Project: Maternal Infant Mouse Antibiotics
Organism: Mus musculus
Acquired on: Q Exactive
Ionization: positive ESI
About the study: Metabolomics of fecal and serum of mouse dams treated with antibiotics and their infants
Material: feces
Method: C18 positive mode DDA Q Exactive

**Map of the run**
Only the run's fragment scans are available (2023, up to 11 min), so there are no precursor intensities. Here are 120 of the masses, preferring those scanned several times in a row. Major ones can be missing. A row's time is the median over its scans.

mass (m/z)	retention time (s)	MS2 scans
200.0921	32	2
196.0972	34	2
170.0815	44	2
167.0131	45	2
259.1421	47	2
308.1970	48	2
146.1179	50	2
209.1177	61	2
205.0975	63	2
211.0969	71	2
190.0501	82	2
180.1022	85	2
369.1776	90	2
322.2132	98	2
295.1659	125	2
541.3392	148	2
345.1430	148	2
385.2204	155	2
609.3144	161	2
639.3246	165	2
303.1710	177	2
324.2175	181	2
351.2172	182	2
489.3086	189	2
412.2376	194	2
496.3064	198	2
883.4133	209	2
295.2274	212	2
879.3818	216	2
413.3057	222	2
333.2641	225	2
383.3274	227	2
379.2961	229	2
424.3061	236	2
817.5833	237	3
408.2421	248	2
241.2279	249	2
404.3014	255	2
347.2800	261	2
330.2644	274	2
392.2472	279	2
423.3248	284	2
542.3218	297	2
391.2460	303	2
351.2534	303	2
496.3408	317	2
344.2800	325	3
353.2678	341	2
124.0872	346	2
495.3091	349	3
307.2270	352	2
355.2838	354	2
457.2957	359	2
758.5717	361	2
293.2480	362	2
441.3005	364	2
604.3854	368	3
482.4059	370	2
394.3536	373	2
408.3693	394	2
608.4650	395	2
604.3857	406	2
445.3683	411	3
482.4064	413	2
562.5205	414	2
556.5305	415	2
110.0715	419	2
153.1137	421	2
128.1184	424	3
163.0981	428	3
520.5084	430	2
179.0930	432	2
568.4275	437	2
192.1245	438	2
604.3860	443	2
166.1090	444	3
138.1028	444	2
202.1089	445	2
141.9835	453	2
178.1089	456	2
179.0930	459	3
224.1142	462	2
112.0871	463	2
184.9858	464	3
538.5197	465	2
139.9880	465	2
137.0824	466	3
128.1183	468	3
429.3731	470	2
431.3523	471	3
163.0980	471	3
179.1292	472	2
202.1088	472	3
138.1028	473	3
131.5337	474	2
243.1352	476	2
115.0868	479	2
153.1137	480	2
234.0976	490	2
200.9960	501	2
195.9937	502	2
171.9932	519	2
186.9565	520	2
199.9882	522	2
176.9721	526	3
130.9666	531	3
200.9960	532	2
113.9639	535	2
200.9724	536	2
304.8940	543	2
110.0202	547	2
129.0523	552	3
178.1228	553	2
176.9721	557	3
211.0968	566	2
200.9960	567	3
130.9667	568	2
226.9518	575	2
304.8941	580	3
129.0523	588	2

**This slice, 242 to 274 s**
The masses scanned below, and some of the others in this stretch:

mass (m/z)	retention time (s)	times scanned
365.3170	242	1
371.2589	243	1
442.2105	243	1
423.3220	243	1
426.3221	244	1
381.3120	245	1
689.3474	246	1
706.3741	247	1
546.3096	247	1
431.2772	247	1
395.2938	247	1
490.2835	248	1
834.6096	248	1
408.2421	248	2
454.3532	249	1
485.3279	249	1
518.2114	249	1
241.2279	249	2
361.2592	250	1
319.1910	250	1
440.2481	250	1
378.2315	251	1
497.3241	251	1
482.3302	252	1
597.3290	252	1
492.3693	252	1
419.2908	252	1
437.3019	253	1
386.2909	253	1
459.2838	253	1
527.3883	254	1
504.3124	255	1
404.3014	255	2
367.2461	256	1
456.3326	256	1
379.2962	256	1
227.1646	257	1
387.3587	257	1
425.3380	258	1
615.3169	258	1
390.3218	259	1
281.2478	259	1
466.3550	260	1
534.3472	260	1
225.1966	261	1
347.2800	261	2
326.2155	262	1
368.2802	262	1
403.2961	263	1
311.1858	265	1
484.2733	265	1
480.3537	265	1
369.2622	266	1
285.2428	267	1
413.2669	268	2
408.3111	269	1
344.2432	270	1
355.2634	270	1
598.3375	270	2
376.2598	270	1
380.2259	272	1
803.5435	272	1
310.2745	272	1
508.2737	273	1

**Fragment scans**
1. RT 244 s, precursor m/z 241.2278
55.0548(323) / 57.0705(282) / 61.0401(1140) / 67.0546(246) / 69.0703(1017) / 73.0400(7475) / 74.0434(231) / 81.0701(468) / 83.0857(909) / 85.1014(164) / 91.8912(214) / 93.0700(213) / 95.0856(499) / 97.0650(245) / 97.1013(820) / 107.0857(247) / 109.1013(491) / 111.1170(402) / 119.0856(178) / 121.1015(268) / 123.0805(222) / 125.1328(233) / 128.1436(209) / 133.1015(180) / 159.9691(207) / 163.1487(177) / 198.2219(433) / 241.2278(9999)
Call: C14H29N2O+; most likely C14H28N2O as [M+H]+. No structure assigned.
Assigned peaks:
- 55.0548 = C4H7+
- 69.0703 = C5H9+
- 73.0400 = C2H5N2O+
- 81.0701 = C6H9+
- 83.0857 = C6H11+
- 95.0856 = C7H11+
- 97.1013 = C7H13+
- 109.1013 = C8H13+
- 111.1170 = C8H15+
- 198.2219 = C13H28N+ loss of HNCO
- 241.2278 = precursor
Candidates for C14H28N2O [M+H]+, with the chance of each:
- 4-undecylimidazolidin-2-one, CCCCCCCCCCCC1CNC(=O)N1 0.08
- 5,5-dipentyl-1,3-diazinan-2-one, CCCCCC1(CCCCC)CNC(=O)NC1 0.07
- 4,5,6-tri(propan-2-yl)-1,3-diazepan-2-one, CC(C)C1CNC(=O)NC(C(C)C)C1C(C)C 0.04
- CCCCCC1(CCCCC)CCNC(=O)N1 (in silico) 0.03
- something else 0.78

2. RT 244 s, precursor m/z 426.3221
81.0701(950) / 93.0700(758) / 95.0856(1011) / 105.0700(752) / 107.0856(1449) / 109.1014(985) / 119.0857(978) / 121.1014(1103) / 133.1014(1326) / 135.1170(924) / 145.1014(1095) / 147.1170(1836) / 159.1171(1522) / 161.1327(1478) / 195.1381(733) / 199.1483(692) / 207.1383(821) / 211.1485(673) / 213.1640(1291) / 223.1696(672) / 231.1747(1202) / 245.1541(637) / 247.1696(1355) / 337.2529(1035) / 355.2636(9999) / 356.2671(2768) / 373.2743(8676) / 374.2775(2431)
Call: C24H40O5, [M+NH4]+: cholic acid or an isomer (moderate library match). C1CC2C3C(O)CC4CC(O)CCC4(C)C3CC(O)C2(C)C1C(C)CCC(=O)O. (Lipids and lipid-like molecules > Steroids and steroid derivatives).
Assigned peaks:
- 81.0701 = C6H9+
- 93.0700 = C7H9+
- 95.0856 = C7H11+
- 105.0700 = C8H9+
- 107.0856 = C8H11+
- 119.0857 = C9H11+
- 121.1014 = C9H13+
- 133.1014 = C10H13+
- 135.1170 = C10H15+
- 145.1014 = C11H13+
- 147.1170 = C11H15+
- 159.1171 = C12H15+
- 161.1327 = C12H17+
- 199.1483 = C15H19+
- 213.1640 = C16H21+
- 337.2529 = C24H33O+
- 355.2636 = C24H35O2+
- 373.2743 = C24H37O3+ loss of 2 H2O + NH3

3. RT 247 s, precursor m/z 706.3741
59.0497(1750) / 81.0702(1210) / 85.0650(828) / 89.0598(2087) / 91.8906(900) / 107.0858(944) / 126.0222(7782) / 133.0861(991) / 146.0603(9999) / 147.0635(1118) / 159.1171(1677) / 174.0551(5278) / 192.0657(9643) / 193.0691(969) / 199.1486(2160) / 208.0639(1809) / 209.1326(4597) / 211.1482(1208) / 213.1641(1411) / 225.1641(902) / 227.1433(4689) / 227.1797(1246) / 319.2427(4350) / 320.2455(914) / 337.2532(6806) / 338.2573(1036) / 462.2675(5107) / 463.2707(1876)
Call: Best ion formula, uncertain: C36H56N3O9S+.
Assigned peaks:
- 59.0497 = C3H7O+
- 81.0702 = C6H9+
- 85.0650 = C5H9O+
- 107.0858 = C8H11+
- 126.0222 = C2H8NO3S+
- 146.0603 = C9H8NO+
- 159.1171 = C12H15+
- 174.0551 = C10H8NO2+
- 192.0657 = C10H10NO3+
- 199.1486 = C15H19+
- 208.0639 = C7H14NO4S+
- 211.1482 = C16H19+
- 213.1641 = C16H21+
- 225.1641 = C17H21+
- 227.1433 = C16H19O+
- 227.1797 = C17H23+
- 462.2675 = C26H40NO4S+

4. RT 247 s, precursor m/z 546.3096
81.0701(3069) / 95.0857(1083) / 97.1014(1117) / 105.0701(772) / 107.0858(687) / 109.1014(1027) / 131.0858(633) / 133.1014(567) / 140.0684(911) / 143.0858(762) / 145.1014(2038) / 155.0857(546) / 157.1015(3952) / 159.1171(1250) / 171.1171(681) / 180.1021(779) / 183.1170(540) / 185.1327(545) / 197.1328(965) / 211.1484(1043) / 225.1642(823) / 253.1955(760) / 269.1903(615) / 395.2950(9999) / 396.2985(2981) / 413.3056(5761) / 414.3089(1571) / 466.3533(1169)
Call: C27H48NO8S+; most likely C27H44O8S as [M+NH4]+. No structure assigned.

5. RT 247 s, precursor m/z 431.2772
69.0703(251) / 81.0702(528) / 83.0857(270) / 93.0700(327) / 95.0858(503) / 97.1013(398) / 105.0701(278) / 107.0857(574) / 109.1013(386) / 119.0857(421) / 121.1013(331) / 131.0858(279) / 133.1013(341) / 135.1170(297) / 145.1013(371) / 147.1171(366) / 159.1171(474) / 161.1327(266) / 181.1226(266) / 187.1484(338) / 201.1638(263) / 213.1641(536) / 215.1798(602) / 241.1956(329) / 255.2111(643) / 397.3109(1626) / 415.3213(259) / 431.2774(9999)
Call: Appears at about the same time as scan 2, and together they fit one molecule, C24H40O5, as [M+NH4]+ there and [M+Na]+ here. That would make the ion C24H40NaO5+.
Assigned peaks:
- 69.0703 = C5H9+
- 81.0702 = C6H9+
- 83.0857 = C6H11+
- 93.0700 = C7H9+
- 95.0858 = C7H11+
- 97.1013 = C7H13+
- 105.0701 = C8H9+
- 107.0857 = C8H11+
- 109.1013 = C8H13+
- 119.0857 = C9H11+
- 121.1013 = C9H13+
- 131.0858 = C10H11+
- 133.1013 = C10H13+
- 135.1170 = C10H15+
- 145.1013 = C11H13+
- 147.1171 = C11H15+
- 159.1171 = C12H15+
- 161.1327 = C12H17+
- 181.1226 = C11H17O2+
- 187.1484 = C14H19+
- 201.1638 = C15H21+
- 213.1641 = C16H21+
- 215.1798 = C16H23+
- 241.1956 = C18H25+
- 255.2111 = C19H27+
- 431.2774 = precursor

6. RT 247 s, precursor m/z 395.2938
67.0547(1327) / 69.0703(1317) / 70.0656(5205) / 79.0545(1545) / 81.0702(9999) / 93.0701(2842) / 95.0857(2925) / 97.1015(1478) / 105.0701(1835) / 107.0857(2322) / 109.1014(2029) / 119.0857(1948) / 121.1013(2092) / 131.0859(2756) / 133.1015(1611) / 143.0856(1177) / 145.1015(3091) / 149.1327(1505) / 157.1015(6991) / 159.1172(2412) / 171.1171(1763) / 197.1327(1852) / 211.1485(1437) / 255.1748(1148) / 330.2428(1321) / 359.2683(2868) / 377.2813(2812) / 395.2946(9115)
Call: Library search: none. Formula: undetermined. Small ions: 171.1171 C13H15+, 159.1172 C12H15+, 157.1015 C12H13+, 149.1327 C11H17+, 145.1015 C11H13+, 143.0856 C11H11+, 133.1015 C10H13+, 131.0859 C10H11+, 121.1013 C9H13+, 119.0857 C9H11+, 109.1014 C8H13+, 107.0857 C8H11+, 105.0701 C8H9+, 97.1015 C7H13+, 95.0857 C7H11+, 93.0701 C7H9+, 81.0702 C6H9+, 79.0545 C6H7+, 70.0656 C4H8N+, 69.0703 C5H9+, 67.0547 C5H7+.

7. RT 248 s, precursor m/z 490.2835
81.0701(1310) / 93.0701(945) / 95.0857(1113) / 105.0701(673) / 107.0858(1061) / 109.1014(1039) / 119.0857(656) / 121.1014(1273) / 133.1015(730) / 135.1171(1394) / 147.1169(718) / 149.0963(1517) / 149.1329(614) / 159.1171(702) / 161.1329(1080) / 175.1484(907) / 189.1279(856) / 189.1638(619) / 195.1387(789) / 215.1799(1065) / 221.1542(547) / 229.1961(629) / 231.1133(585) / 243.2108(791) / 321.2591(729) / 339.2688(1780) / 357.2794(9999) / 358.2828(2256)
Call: Ion formula C24H44NO7S+; adduct and structure open.

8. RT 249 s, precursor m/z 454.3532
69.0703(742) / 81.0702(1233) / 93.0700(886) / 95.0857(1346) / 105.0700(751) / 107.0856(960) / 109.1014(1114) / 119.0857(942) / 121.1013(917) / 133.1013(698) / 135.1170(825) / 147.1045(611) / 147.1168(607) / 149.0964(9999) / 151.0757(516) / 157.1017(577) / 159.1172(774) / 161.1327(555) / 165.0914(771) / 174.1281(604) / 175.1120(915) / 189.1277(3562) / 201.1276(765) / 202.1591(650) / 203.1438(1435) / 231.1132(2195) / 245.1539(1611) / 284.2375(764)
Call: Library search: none. Formula candidates: C26H48NO5+ 0.88. Under C26H48NO5+: peaks explained: 245.1539 C16H21O2+, 203.1438 C14H19O+, 202.1591 C14H20N+, 201.1276 C14H17O+, 189.1277 C13H17O+, 175.1120 C12H15O+, 174.1281 C12H16N+, 165.0914 C10H13O2+, 161.1327 C12H17+, 159.1172 C12H15+, 157.1017 C12H13+, 151.0757 C9H11O2+, 149.0964 C10H13O+, 147.1168 C11H15+, 135.1170 C10H15+, 133.1013 C10H13+, 121.1013 C9H13+, 119.0857 C9H11+, 109.1014 C8H13+, 107.0856 C8H11+, 105.0700 C8H9+, 95.0857 C7H11+, 93.0700 C7H9+, 81.0702 C6H9+, 69.0703 C5H9+.

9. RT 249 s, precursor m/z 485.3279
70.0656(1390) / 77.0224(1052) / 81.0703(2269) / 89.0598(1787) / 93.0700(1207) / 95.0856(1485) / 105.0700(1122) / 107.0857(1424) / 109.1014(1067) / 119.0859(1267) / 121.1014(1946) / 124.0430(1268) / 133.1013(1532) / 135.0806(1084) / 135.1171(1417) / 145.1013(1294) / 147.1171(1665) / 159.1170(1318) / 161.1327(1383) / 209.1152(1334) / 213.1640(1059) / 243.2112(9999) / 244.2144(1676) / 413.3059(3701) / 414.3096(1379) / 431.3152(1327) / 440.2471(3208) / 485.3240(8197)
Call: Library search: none. Formula: undetermined. Small ions: 161.1327 C12H17+, 159.1170 C12H15+, 147.1171 C11H15+, 145.1013 C11H13+, 135.1171 C10H15+, 135.0806 C9H11O+, 133.1013 C10H13+, 121.1014 C9H13+, 119.0859 C9H11+, 109.1014 C8H13+, 107.0857 C8H11+, 105.0700 C8H9+, 95.0856 C7H11+, 93.0700 C7H9+, 89.0598 C4H9O2+, 81.0703 C6H9+, 70.0656 C4H8N+.

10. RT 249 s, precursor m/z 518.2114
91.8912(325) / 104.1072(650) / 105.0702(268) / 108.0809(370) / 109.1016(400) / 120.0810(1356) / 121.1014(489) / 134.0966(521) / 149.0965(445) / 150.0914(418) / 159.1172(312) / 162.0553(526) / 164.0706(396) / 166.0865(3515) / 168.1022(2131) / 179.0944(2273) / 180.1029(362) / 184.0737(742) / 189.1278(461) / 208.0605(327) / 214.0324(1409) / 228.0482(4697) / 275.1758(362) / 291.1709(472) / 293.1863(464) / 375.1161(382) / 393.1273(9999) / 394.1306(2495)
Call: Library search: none. Formula candidates: C29H32N3O4S+ 0.43. Small ions: 134.0966 C9H12N+, 120.0810 C8H10N+, 104.1072 C5H14NO+.

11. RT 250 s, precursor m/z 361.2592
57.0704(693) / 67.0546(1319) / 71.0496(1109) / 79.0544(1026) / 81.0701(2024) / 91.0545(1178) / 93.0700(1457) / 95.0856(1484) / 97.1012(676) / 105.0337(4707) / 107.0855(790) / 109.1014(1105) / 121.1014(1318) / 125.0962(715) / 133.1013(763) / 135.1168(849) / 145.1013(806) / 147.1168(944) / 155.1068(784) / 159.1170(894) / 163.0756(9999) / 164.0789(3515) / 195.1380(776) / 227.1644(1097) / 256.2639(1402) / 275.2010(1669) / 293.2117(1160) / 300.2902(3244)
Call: Tentatively the lipid FA 18:1;O4 methyl ester (C19H36O6, [M+H]+).
Assigned peaks:
- 57.0704 = C4H9+
- 67.0546 = C5H7+
- 71.0496 = C4H7O+
- 79.0544 = C6H7+
- 81.0701 = C6H9+
- 91.0545 = C7H7+
- 93.0700 = C7H9+
- 95.0856 = C7H11+
- 97.1012 = C7H13+
- 105.0337 = C7H5O+
- 107.0855 = C8H11+
- 109.1014 = C8H13+
- 121.1014 = C9H13+
- 125.0962 = C8H13O+
- 133.1013 = C10H13+
- 135.1168 = C10H15+
- 145.1013 = C11H13+
- 147.1168 = C11H15+
- 155.1068 = C9H15O2+
- 159.1170 = C12H15+
- 163.0756 = C10H11O2+
- 195.1380 = C12H19O2+
- 227.1644 = C13H23O3+
- 275.2010 = C18H27O2+
- 293.2117 = C18H29O3+

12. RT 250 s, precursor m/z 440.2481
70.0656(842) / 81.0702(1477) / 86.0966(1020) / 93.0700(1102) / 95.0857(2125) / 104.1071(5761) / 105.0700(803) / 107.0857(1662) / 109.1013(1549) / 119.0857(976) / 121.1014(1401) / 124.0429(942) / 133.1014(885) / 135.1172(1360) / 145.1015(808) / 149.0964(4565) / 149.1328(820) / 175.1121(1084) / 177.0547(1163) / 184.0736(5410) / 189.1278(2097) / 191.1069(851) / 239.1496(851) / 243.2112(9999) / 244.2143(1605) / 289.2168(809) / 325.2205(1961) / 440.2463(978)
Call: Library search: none. Formula candidates: C23H38NO5S+ 0.51. Under C23H38NO5S+: assigned product ions: 325.2205 C19H33O2S+, 289.2168 C19H29O2+, 243.2112 C18H27+, 191.1069 C12H15O2+, 189.1278 C13H17O+, 177.0547 C10H9O3+, 175.1121 C12H15O+, 149.1328 C11H17+, 149.0964 C10H13O+, 145.1015 C11H13+, 135.1172 C10H15+, 133.1014 C10H13+, 124.0429 C3H10NO2S+, 121.1014 C9H13+, 119.0857 C9H11+, 109.1013 C8H13+, 107.0857 C8H11+, 105.0700 C8H9+, 104.1071 C5H14NO+, 95.0857 C7H11+, 93.0700 C7H9+, 86.0966 C5H12N+, 81.0702 C6H9+, 70.0656 C4H8N+.

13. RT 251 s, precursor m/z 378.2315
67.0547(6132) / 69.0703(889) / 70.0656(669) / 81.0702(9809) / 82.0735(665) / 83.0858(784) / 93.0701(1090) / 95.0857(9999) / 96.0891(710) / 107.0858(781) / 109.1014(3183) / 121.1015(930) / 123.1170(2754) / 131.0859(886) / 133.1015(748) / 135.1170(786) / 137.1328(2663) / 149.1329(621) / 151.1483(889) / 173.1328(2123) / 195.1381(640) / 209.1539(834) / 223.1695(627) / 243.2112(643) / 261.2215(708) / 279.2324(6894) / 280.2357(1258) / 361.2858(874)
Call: C18H36NO5S+; most likely C18H32O5S as [M+NH4]+. No structure assigned.
Assigned peaks:
- 67.0547 = C5H7+
- 69.0703 = C5H9+
- 81.0702 = C6H9+
- 83.0858 = C6H11+
- 93.0701 = C7H9+
- 95.0857 = C7H11+
- 107.0858 = C8H11+
- 109.1014 = C8H13+
- 121.1015 = C9H13+
- 123.1170 = C9H15+
- 131.0859 = C10H11+
- 133.1015 = C10H13+
- 135.1170 = C10H15+
- 137.1328 = C10H17+
- 149.1329 = C11H17+
- 151.1483 = C11H19+
- 173.1328 = C13H17+
- 195.1381 = C12H19O2+
- 209.1539 = C13H21O2+
- 223.1695 = C14H23O2+
- 279.2324 = C18H31O2+

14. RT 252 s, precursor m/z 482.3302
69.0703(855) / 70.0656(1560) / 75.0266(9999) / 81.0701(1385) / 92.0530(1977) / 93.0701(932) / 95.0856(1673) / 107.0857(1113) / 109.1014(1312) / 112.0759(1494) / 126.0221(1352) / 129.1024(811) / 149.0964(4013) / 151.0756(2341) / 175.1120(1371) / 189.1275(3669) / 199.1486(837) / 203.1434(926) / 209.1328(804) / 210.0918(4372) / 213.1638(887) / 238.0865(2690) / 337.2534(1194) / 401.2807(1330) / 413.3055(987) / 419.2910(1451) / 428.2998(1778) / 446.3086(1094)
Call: Best ion formula, uncertain: C27H48NO4S+. Class: Steroids and steroid derivatives.
Assigned peaks:
- 69.0703 = C5H9+
- 70.0656 = C4H8N+
- 75.0266 = C3H7S+
- 81.0701 = C6H9+
- 92.0530 = C3H10NS+
- 93.0701 = C7H9+
- 95.0856 = C7H11+
- 107.0857 = C8H11+
- 109.1014 = C8H13+
- 112.0759 = C6H10NO+
- 126.0221 = C2H8NO3S+
- 149.0964 = C10H13O+
- 151.0756 = C9H11O2+
- 175.1120 = C12H15O+
- 189.1275 = C13H17O+
- 199.1486 = C15H19+
- 203.1434 = C14H19O+
- 209.1328 = C16H17+
- 210.0918 = C14H12NO+
- 213.1638 = C16H21+
- 337.2534 = C24H33O+
- 413.3055 = C27H41O3+
- 428.2998 = C27H42NOS+ loss of 3 H2O
- 446.3086 = C27H44NO2S+ loss of 2 H2O
Candidates for C27H47NO4S [M+H]+, with the chance of each:
- CSCCNC(=O)CCC(C)C1CCC2C3C(O)C(O)C4CC(O)CCC4(C)C3CCC12C 0.41
- CSCCNC(=O)CCC(C)C1CCC2C3C(O)CC4CC(O)CCC4(C)C3CC(O)C12C 0.19
- something else 0.40

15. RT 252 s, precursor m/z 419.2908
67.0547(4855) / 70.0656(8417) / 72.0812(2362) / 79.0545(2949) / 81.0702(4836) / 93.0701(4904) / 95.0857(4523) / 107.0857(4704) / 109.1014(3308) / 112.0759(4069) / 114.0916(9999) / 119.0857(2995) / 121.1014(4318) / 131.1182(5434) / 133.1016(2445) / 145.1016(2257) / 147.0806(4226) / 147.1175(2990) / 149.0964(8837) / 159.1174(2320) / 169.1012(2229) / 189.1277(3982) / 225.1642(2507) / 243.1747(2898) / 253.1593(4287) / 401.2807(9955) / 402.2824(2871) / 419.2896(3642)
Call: Ion formula C24H39N2O4+; adduct and structure open.
Assigned peaks:
- 67.0547 = C5H7+
- 70.0656 = C4H8N+
- 72.0812 = C4H10N+
- 79.0545 = C6H7+
- 81.0702 = C6H9+
- 93.0701 = C7H9+
- 95.0857 = C7H11+
- 107.0857 = C8H11+
- 109.1014 = C8H13+
- 112.0759 = C6H10NO+
- 114.0916 = C6H12NO+
- 119.0857 = C9H11+
- 121.1014 = C9H13+
- 131.1182 = C6H15N2O+
- 133.1016 = C10H13+
- 145.1016 = C11H13+
- 147.0806 = C10H11O+
- 147.1175 = C11H15+
- 149.0964 = C10H13O+
- 159.1174 = C12H15+
- 169.1012 = C13H13+
- 189.1277 = C13H17O+
- 225.1642 = C17H21+
- 243.1747 = C17H23O+
- 401.2807 = C24H37N2O3+ loss of H2O
- 419.2896 = precursor

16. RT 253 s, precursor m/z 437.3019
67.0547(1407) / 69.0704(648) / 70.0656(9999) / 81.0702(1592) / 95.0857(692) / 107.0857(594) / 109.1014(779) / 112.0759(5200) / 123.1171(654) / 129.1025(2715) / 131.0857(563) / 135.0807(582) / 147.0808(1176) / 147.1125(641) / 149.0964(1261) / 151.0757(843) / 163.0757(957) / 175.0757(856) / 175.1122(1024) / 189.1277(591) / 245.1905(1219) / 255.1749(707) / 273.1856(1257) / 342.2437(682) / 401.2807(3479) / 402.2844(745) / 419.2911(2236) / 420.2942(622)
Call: Best ion formula, uncertain: C24H41N2O5+.
Assigned peaks:
- 67.0547 = C5H7+
- 69.0704 = C5H9+
- 70.0656 = C4H8N+
- 81.0702 = C6H9+
- 95.0857 = C7H11+
- 107.0857 = C8H11+
- 109.1014 = C8H13+
- 112.0759 = C6H10NO+
- 123.1171 = C9H15+
- 129.1025 = C6H13N2O+
- 131.0857 = C10H11+
- 135.0807 = C9H11O+
- 147.0808 = C10H11O+
- 147.1125 = C6H15N2O2+
- 149.0964 = C10H13O+
- 151.0757 = C9H11O2+
- 163.0757 = C10H11O2+
- 175.0757 = C11H11O2+
- 175.1122 = C12H15O+
- 189.1277 = C13H17O+
- 245.1905 = C17H25O+
- 273.1856 = C18H25O2+
- 342.2437 = C22H32NO2+
- 401.2807 = C24H37N2O3+ loss of 2 H2O
- 419.2911 = C24H39N2O4+ loss of H2O

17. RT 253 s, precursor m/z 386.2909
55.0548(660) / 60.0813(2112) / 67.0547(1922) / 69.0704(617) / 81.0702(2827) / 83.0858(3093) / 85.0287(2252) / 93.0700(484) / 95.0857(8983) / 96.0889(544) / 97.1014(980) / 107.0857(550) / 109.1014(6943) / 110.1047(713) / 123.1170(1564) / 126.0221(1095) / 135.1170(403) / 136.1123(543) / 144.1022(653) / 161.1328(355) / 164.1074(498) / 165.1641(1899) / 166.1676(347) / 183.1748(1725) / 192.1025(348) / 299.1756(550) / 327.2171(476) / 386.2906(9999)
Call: Ion formula C21H40NO5+; adduct and structure open.
Assigned peaks:
- 55.0548 = C4H7+
- 60.0813 = C3H10N+
- 67.0547 = C5H7+
- 69.0704 = C5H9+
- 81.0702 = C6H9+
- 83.0858 = C6H11+
- 85.0287 = C4H5O2+
- 93.0700 = C7H9+
- 95.0857 = C7H11+
- 97.1014 = C7H13+
- 107.0857 = C8H11+
- 109.1014 = C8H13+
- 123.1170 = C9H15+
- 135.1170 = C10H15+
- 136.1123 = C9H14N+
- 144.1022 = C7H14NO2+
- 164.1074 = C10H14NO+
- 165.1641 = C12H21+
- 183.1748 = C12H23O+
- 327.2171 = C18H31O5+ loss of C3H9N
- 386.2906 = precursor

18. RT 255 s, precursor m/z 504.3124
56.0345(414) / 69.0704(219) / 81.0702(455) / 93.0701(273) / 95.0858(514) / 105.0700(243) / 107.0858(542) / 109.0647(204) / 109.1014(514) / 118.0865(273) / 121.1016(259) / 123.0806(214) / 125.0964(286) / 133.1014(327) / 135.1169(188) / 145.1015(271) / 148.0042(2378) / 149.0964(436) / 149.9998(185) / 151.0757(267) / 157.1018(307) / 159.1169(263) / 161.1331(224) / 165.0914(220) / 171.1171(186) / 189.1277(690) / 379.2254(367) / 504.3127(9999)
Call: Tentatively CSCCNC(=O)CCC(C)C1CCC2C3C(O)CC4CC(O)CCC4(C)C3CC(O)C12C or a related isomer (C27H47NO4S, [M+Na]+). Class: Steroids and steroid derivatives. Another ion of the same compound would help confirm this.
Assigned peaks:
- 69.0704 = C5H9+
- 81.0702 = C6H9+
- 93.0701 = C7H9+
- 95.0858 = C7H11+
- 105.0700 = C8H9+
- 107.0858 = C8H11+
- 109.0647 = C7H9O+
- 109.1014 = C8H13+
- 118.0865 = C5H12NO2+
- 121.1016 = C9H13+
- 123.0806 = C8H11O+
- 125.0964 = C8H13O+
- 133.1014 = C10H13+
- 135.1169 = C10H15+
- 145.1015 = C11H13+
- 148.0042 = C2H7NNaO3S+
- 149.0964 = C10H13O+
- 151.0757 = C9H11O2+
- 157.1018 = C12H13+
- 159.1169 = C12H15+
- 161.1331 = C12H17+
- 165.0914 = C10H13O2+
- 171.1171 = C13H15+
- 189.1277 = C13H17O+
- 504.3127 = precursor

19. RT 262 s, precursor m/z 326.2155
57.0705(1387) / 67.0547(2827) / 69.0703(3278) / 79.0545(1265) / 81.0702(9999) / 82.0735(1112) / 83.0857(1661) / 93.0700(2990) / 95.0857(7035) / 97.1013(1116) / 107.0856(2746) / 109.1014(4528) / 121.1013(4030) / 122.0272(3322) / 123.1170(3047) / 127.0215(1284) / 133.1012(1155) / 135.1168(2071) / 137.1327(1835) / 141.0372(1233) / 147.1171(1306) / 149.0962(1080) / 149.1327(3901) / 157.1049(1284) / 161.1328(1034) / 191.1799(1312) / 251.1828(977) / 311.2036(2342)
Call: C18H32NO2S+; most likely C18H31NO2S as [M+H]+. No structure assigned.
Assigned peaks:
- 57.0705 = C4H9+
- 67.0547 = C5H7+
- 69.0703 = C5H9+
- 79.0545 = C6H7+
- 81.0702 = C6H9+
- 83.0857 = C6H11+
- 93.0700 = C7H9+
- 95.0857 = C7H11+
- 97.1013 = C7H13+
- 107.0856 = C8H11+
- 109.1014 = C8H13+
- 121.1013 = C9H13+
- 122.0272 = C3H8NO2S+
- 123.1170 = C9H15+
- 127.0215 = C6H7OS+
- 133.1012 = C10H13+
- 135.1168 = C10H15+
- 137.1327 = C10H17+
- 141.0372 = C7H9OS+
- 147.1171 = C11H15+
- 149.0962 = C10H13O+
- 149.1327 = C11H17+
- 157.1049 = C9H17S+
- 161.1328 = C12H17+
- 191.1799 = C14H23+
- 251.1828 = C16H27S+ loss of C2H5NO2
Candidates for C18H31NO2S [M+H]+, with the chance of each:
- S-farnesylcysteine, CC(C)=CCCC(C)=CCCC(C)=CCSCC(N)C(=O)O 0.21
- CC(C)=CCCC(C)=CCCC(C)=CCNC(CS)C(=O)O 0.05
- something else 0.74

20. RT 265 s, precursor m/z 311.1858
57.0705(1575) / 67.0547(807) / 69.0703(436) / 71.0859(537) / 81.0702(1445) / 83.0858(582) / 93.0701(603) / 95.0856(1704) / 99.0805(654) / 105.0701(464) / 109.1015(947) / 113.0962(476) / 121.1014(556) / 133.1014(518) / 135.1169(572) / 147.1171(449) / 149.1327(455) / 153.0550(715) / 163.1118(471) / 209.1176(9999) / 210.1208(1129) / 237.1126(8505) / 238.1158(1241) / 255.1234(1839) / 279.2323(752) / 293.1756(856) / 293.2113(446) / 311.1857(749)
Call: Ion formula C17H27O5+; adduct and structure open.
Assigned peaks:
- 57.0705 = C4H9+
- 67.0547 = C5H7+
- 69.0703 = C5H9+
- 71.0859 = C5H11+
- 81.0702 = C6H9+
- 83.0858 = C6H11+
- 93.0701 = C7H9+
- 95.0856 = C7H11+
- 99.0805 = C6H11O+
- 105.0701 = C8H9+
- 109.1015 = C8H13+
- 113.0962 = C7H13O+
- 121.1014 = C9H13+
- 133.1014 = C10H13+
- 135.1169 = C10H15+
- 147.1171 = C11H15+
- 149.1327 = C11H17+
- 153.0550 = C8H9O3+
- 163.1118 = C11H15O+
- 209.1176 = C12H17O3+
- 237.1126 = C13H17O4+ loss of C4H10O
- 255.1234 = C13H19O5+ loss of C4H8
- 293.1756 = C17H25O4+ loss of H2O
- 311.1857 = precursor

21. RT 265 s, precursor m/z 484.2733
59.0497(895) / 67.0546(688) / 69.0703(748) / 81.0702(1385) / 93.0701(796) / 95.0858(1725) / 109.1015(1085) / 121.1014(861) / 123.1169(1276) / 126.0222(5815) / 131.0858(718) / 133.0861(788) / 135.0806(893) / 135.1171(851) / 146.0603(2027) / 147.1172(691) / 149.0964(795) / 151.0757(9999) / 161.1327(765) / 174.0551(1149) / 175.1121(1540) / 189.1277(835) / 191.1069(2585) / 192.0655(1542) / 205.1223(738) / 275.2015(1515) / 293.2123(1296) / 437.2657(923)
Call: C25H42NO6S+; most likely C25H41NO6S as [M+H]+. No structure assigned.
Assigned peaks:
- 59.0497 = C3H7O+
- 67.0546 = C5H7+
- 69.0703 = C5H9+
- 81.0702 = C6H9+
- 93.0701 = C7H9+
- 95.0858 = C7H11+
- 109.1015 = C8H13+
- 121.1014 = C9H13+
- 123.1169 = C9H15+
- 126.0222 = C2H8NO3S+
- 131.0858 = C10H11+
- 135.0806 = C9H11O+
- 135.1171 = C10H15+
- 146.0603 = C9H8NO+
- 147.1172 = C11H15+
- 149.0964 = C10H13O+
- 151.0757 = C9H11O2+
- 161.1327 = C12H17+
- 174.0551 = C10H8NO2+
- 175.1121 = C12H15O+
- 189.1277 = C13H17O+
- 191.1069 = C12H15O2+
- 192.0655 = C10H10NO3+
- 205.1223 = C13H17O2+
- 275.2015 = C18H27O2+
- 293.2123 = C18H29O3+
Candidates for C25H41NO6S [M+H]+, with the chance of each:
- Cc1c(O)cc2c(c1C)OC(C)(CCCC(C)CCCC(C)C(=O)NCCS(=O)(=O)O)CC2 (in silico) 0.11
- something else 0.89

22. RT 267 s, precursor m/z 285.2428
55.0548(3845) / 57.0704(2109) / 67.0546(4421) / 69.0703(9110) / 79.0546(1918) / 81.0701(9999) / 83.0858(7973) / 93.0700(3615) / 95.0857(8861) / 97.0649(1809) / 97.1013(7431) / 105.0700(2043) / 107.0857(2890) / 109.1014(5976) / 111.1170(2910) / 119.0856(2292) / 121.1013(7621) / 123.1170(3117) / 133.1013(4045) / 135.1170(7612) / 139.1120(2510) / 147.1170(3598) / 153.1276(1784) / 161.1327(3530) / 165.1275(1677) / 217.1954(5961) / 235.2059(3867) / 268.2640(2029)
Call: Ion formula C17H33O3+; adduct and structure open. Class: Fatty Acyls.
Assigned peaks:
- 55.0548 = C4H7+
- 57.0704 = C4H9+
- 67.0546 = C5H7+
- 69.0703 = C5H9+
- 79.0546 = C6H7+
- 81.0701 = C6H9+
- 83.0858 = C6H11+
- 93.0700 = C7H9+
- 95.0857 = C7H11+
- 97.0649 = C6H9O+
- 97.1013 = C7H13+
- 105.0700 = C8H9+
- 107.0857 = C8H11+
- 109.1014 = C8H13+
- 111.1170 = C8H15+
- 119.0856 = C9H11+
- 121.1013 = C9H13+
- 123.1170 = C9H15+
- 133.1013 = C10H13+
- 135.1170 = C10H15+
- 139.1120 = C9H15O+
- 147.1170 = C11H15+
- 153.1276 = C10H17O+
- 217.1954 = C16H25+
- 235.2059 = C16H27O+

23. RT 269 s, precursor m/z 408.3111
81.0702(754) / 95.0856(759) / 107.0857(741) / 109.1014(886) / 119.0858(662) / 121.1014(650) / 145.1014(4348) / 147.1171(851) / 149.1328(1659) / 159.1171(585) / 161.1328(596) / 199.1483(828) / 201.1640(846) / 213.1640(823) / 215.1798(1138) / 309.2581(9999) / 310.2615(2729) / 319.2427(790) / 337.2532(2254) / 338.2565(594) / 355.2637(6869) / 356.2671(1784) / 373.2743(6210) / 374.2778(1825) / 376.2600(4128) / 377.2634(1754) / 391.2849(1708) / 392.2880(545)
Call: Tentative: 12-Ketolithocholic acid (C24H38O4, [M+NH4]+), CC(CCC(=O)O)C1CCC2C3CCC4CC(O)CCC4(C)C3CC(=O)C12C, or a close isomer. Compound class: Steroids and steroid derivatives.
Assigned peaks:
- 81.0702 = C6H9+
- 95.0856 = C7H11+
- 107.0857 = C8H11+
- 109.1014 = C8H13+
- 119.0858 = C9H11+
- 121.1014 = C9H13+
- 145.1014 = C11H13+
- 147.1171 = C11H15+
- 149.1328 = C11H17+
- 159.1171 = C12H15+
- 161.1328 = C12H17+
- 199.1483 = C15H19+
- 201.1640 = C15H21+
- 213.1640 = C16H21+
- 215.1798 = C16H23+
- 309.2581 = C23H33+
- 337.2532 = C24H33O+
- 355.2637 = C24H35O2+ loss of 2 H2O + NH3
- 373.2743 = C24H37O3+ loss of H2O + NH3
- 391.2849 = C24H39O4+ loss of NH3

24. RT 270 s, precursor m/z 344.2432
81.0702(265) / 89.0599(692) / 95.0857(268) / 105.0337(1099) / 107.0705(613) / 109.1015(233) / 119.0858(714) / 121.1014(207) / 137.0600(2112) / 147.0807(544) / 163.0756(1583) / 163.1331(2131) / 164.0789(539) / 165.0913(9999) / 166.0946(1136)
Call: C18H34NO5+; most likely C18H30O5 as [M+NH4]+. No structure assigned.
Assigned peaks:
- 105.0337 = C7H5O+
- 107.0705 = C4H11O3+
- 119.0858 = C9H11+
- 137.0600 = C8H9O2+
- 147.0807 = C10H11O+
- 163.0756 = C10H11O2+
- 163.1331 = C8H19O3+
- 165.0913 = C10H13O2+

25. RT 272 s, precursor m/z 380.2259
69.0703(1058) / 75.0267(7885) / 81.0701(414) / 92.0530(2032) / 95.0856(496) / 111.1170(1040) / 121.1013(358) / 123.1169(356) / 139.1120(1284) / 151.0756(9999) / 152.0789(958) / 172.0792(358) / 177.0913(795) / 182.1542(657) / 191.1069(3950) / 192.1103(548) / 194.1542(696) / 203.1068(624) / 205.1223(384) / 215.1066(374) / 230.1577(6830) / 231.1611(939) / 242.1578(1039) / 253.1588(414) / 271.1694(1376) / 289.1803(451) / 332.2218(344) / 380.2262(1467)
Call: C21H34NO3S+; most likely C21H33NO3S as [M+H]+. No structure assigned. Class: Benzopyrans.
Assigned peaks:
- 69.0703 = C5H9+
- 75.0267 = C3H7S+
- 81.0701 = C6H9+
- 92.0530 = C3H10NS+
- 95.0856 = C7H11+
- 111.1170 = C8H15+
- 139.1120 = C9H15O+
- 151.0756 = C9H11O2+
- 177.0913 = C11H13O2+
- 182.1542 = C11H20NO+
- 191.1069 = C12H15O2+
- 194.1542 = C12H20NO+
- 203.1068 = C13H15O2+
- 230.1577 = C12H24NOS+
- 242.1578 = C13H24NOS+
- 253.1588 = C18H21O+
- 271.1694 = C18H23O2+
- 289.1803 = C18H25O3+ loss of C3H9NS
- 380.2262 = precursor
Candidates for C21H33NO3S [M+H]+, with the chance of each:
- CSCCNC(=O)C(C)CCCC1(C)CCc2cc(O)c(C)c(C)c2O1 (in silico) 0.21
- something else 0.79

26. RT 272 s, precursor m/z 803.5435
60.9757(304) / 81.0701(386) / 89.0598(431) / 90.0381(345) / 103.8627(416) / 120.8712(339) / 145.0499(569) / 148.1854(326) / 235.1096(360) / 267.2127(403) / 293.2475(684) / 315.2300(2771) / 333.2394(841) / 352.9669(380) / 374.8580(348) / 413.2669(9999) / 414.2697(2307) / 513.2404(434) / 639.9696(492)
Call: Comes out with scan 23, and the two masses fit one molecule, C24H38O4, as [M+NH4]+ there and [2M+Na]+ here. That would make the ion C48H76NaO8+.
Assigned peaks:
- 145.0499 = C6H9O4+
- 293.2475 = C19H33O2+
- 315.2300 = C19H32NaO2+
- 413.2669 = C24H38NaO4+

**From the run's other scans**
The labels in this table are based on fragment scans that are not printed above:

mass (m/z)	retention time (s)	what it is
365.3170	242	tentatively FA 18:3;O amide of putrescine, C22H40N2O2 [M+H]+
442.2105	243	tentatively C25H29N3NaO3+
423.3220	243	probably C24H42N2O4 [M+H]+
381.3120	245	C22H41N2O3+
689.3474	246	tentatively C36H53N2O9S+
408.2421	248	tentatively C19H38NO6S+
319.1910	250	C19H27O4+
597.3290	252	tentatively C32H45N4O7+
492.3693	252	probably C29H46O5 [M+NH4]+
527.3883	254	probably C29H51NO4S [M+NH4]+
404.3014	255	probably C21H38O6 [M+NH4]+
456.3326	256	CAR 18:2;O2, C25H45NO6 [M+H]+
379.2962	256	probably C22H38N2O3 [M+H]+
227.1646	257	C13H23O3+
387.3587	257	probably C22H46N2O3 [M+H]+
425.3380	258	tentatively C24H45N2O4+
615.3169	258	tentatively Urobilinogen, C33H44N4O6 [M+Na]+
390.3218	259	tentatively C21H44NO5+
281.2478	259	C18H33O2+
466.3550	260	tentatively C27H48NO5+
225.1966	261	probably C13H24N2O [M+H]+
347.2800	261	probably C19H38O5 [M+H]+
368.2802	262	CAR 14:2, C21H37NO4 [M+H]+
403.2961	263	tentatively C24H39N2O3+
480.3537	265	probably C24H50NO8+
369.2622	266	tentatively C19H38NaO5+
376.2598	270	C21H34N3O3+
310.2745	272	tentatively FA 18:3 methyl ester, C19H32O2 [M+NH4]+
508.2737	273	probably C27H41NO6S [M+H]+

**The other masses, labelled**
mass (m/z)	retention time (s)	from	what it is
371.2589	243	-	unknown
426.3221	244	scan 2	tentatively cholic acid or an isomer, C24H40O5 [M+NH4]+
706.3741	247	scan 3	tentatively C36H56N3O9S+
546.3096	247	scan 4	probably C27H44O8S [M+NH4]+
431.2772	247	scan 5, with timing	probably [M+Na]+ of the molecule that gives 426.3221 (tentatively cholic acid or an isomer)
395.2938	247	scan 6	unknown
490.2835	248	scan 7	probably C24H44NO7S+
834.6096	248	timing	probably [2M+NH4]+ of the molecule that gives 426.3221 (tentatively cholic acid or an isomer)
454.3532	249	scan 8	unknown
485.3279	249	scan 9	unknown
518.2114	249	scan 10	unknown
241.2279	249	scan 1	probably C14H28N2O [M+H]+
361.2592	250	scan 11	tentatively FA 18:1;O4 methyl ester, C19H36O6 [M+H]+
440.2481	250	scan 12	unknown
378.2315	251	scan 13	probably C18H32O5S [M+NH4]+
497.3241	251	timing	probably [M+Na]+ of the molecule that gives 492.3693 (C29H46O5)
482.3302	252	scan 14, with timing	probably [M+H]+ of the molecule that gives 504.3124 (C27H47NO4S)
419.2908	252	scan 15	C24H39N2O4+
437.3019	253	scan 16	tentatively C24H41N2O5+
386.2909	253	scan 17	C21H40NO5+
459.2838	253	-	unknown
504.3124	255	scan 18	tentatively CSCCNC(=O)CCC(C)C1CCC2C3C(O)CC4CC(O)CCC4(C)C3CC(O)C12C or an isomer, C27H47NO4S [M+Na]+
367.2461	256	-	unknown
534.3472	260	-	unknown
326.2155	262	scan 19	probably C18H31NO2S [M+H]+
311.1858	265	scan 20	C17H27O5+
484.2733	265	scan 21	probably C25H41NO6S [M+H]+
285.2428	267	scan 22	C17H33O3+
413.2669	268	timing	probably [M+Na]+ of the molecule that gives 408.3111 (tentatively 12-Ketolithocholic acid or an isomer)
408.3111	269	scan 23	tentatively 12-Ketolithocholic acid or an isomer, C24H38O4 [M+NH4]+
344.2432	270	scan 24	probably C18H30O5 [M+NH4]+
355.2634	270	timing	probably [M+H-2H2O]+ of the molecule that gives 408.3111 (tentatively 12-Ketolithocholic acid or an isomer)
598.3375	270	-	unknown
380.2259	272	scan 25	probably C21H33NO3S [M+H]+
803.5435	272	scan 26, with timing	probably [2M+Na]+ of the molecule that gives 408.3111 (tentatively 12-Ketolithocholic acid or an isomer)

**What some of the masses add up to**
- At 244 s, 3 masses probably come from one molecule, tentatively cholic acid or an isomer (C24H40O5): 426.3221 [M+NH4]+, 431.2772 [M+Na]+ and 834.6096 [2M+NH4]+.
- At 252 s, 2 masses probably come from one molecule, C29H46O5: 492.3693 [M+NH4]+ and 497.3241 [M+Na]+.
- At 255 s, 2 masses probably come from one molecule, tentatively CSCCNC(=O)CCC(C)C1CCC2C3C(O)CC4CC(O)CCC4(C)C3CC(O)C12C or an isomer (C27H47NO4S): 504.3124 [M+Na]+ and 482.3302 [M+H]+.
- At 269 s, 4 masses probably come from one molecule, tentatively 12-Ketolithocholic acid or an isomer (C24H38O4): 408.3111 [M+NH4]+, 413.2669 [M+Na]+, 355.2634 [M+H-2H2O]+ and 803.5435 [2M+Na]+.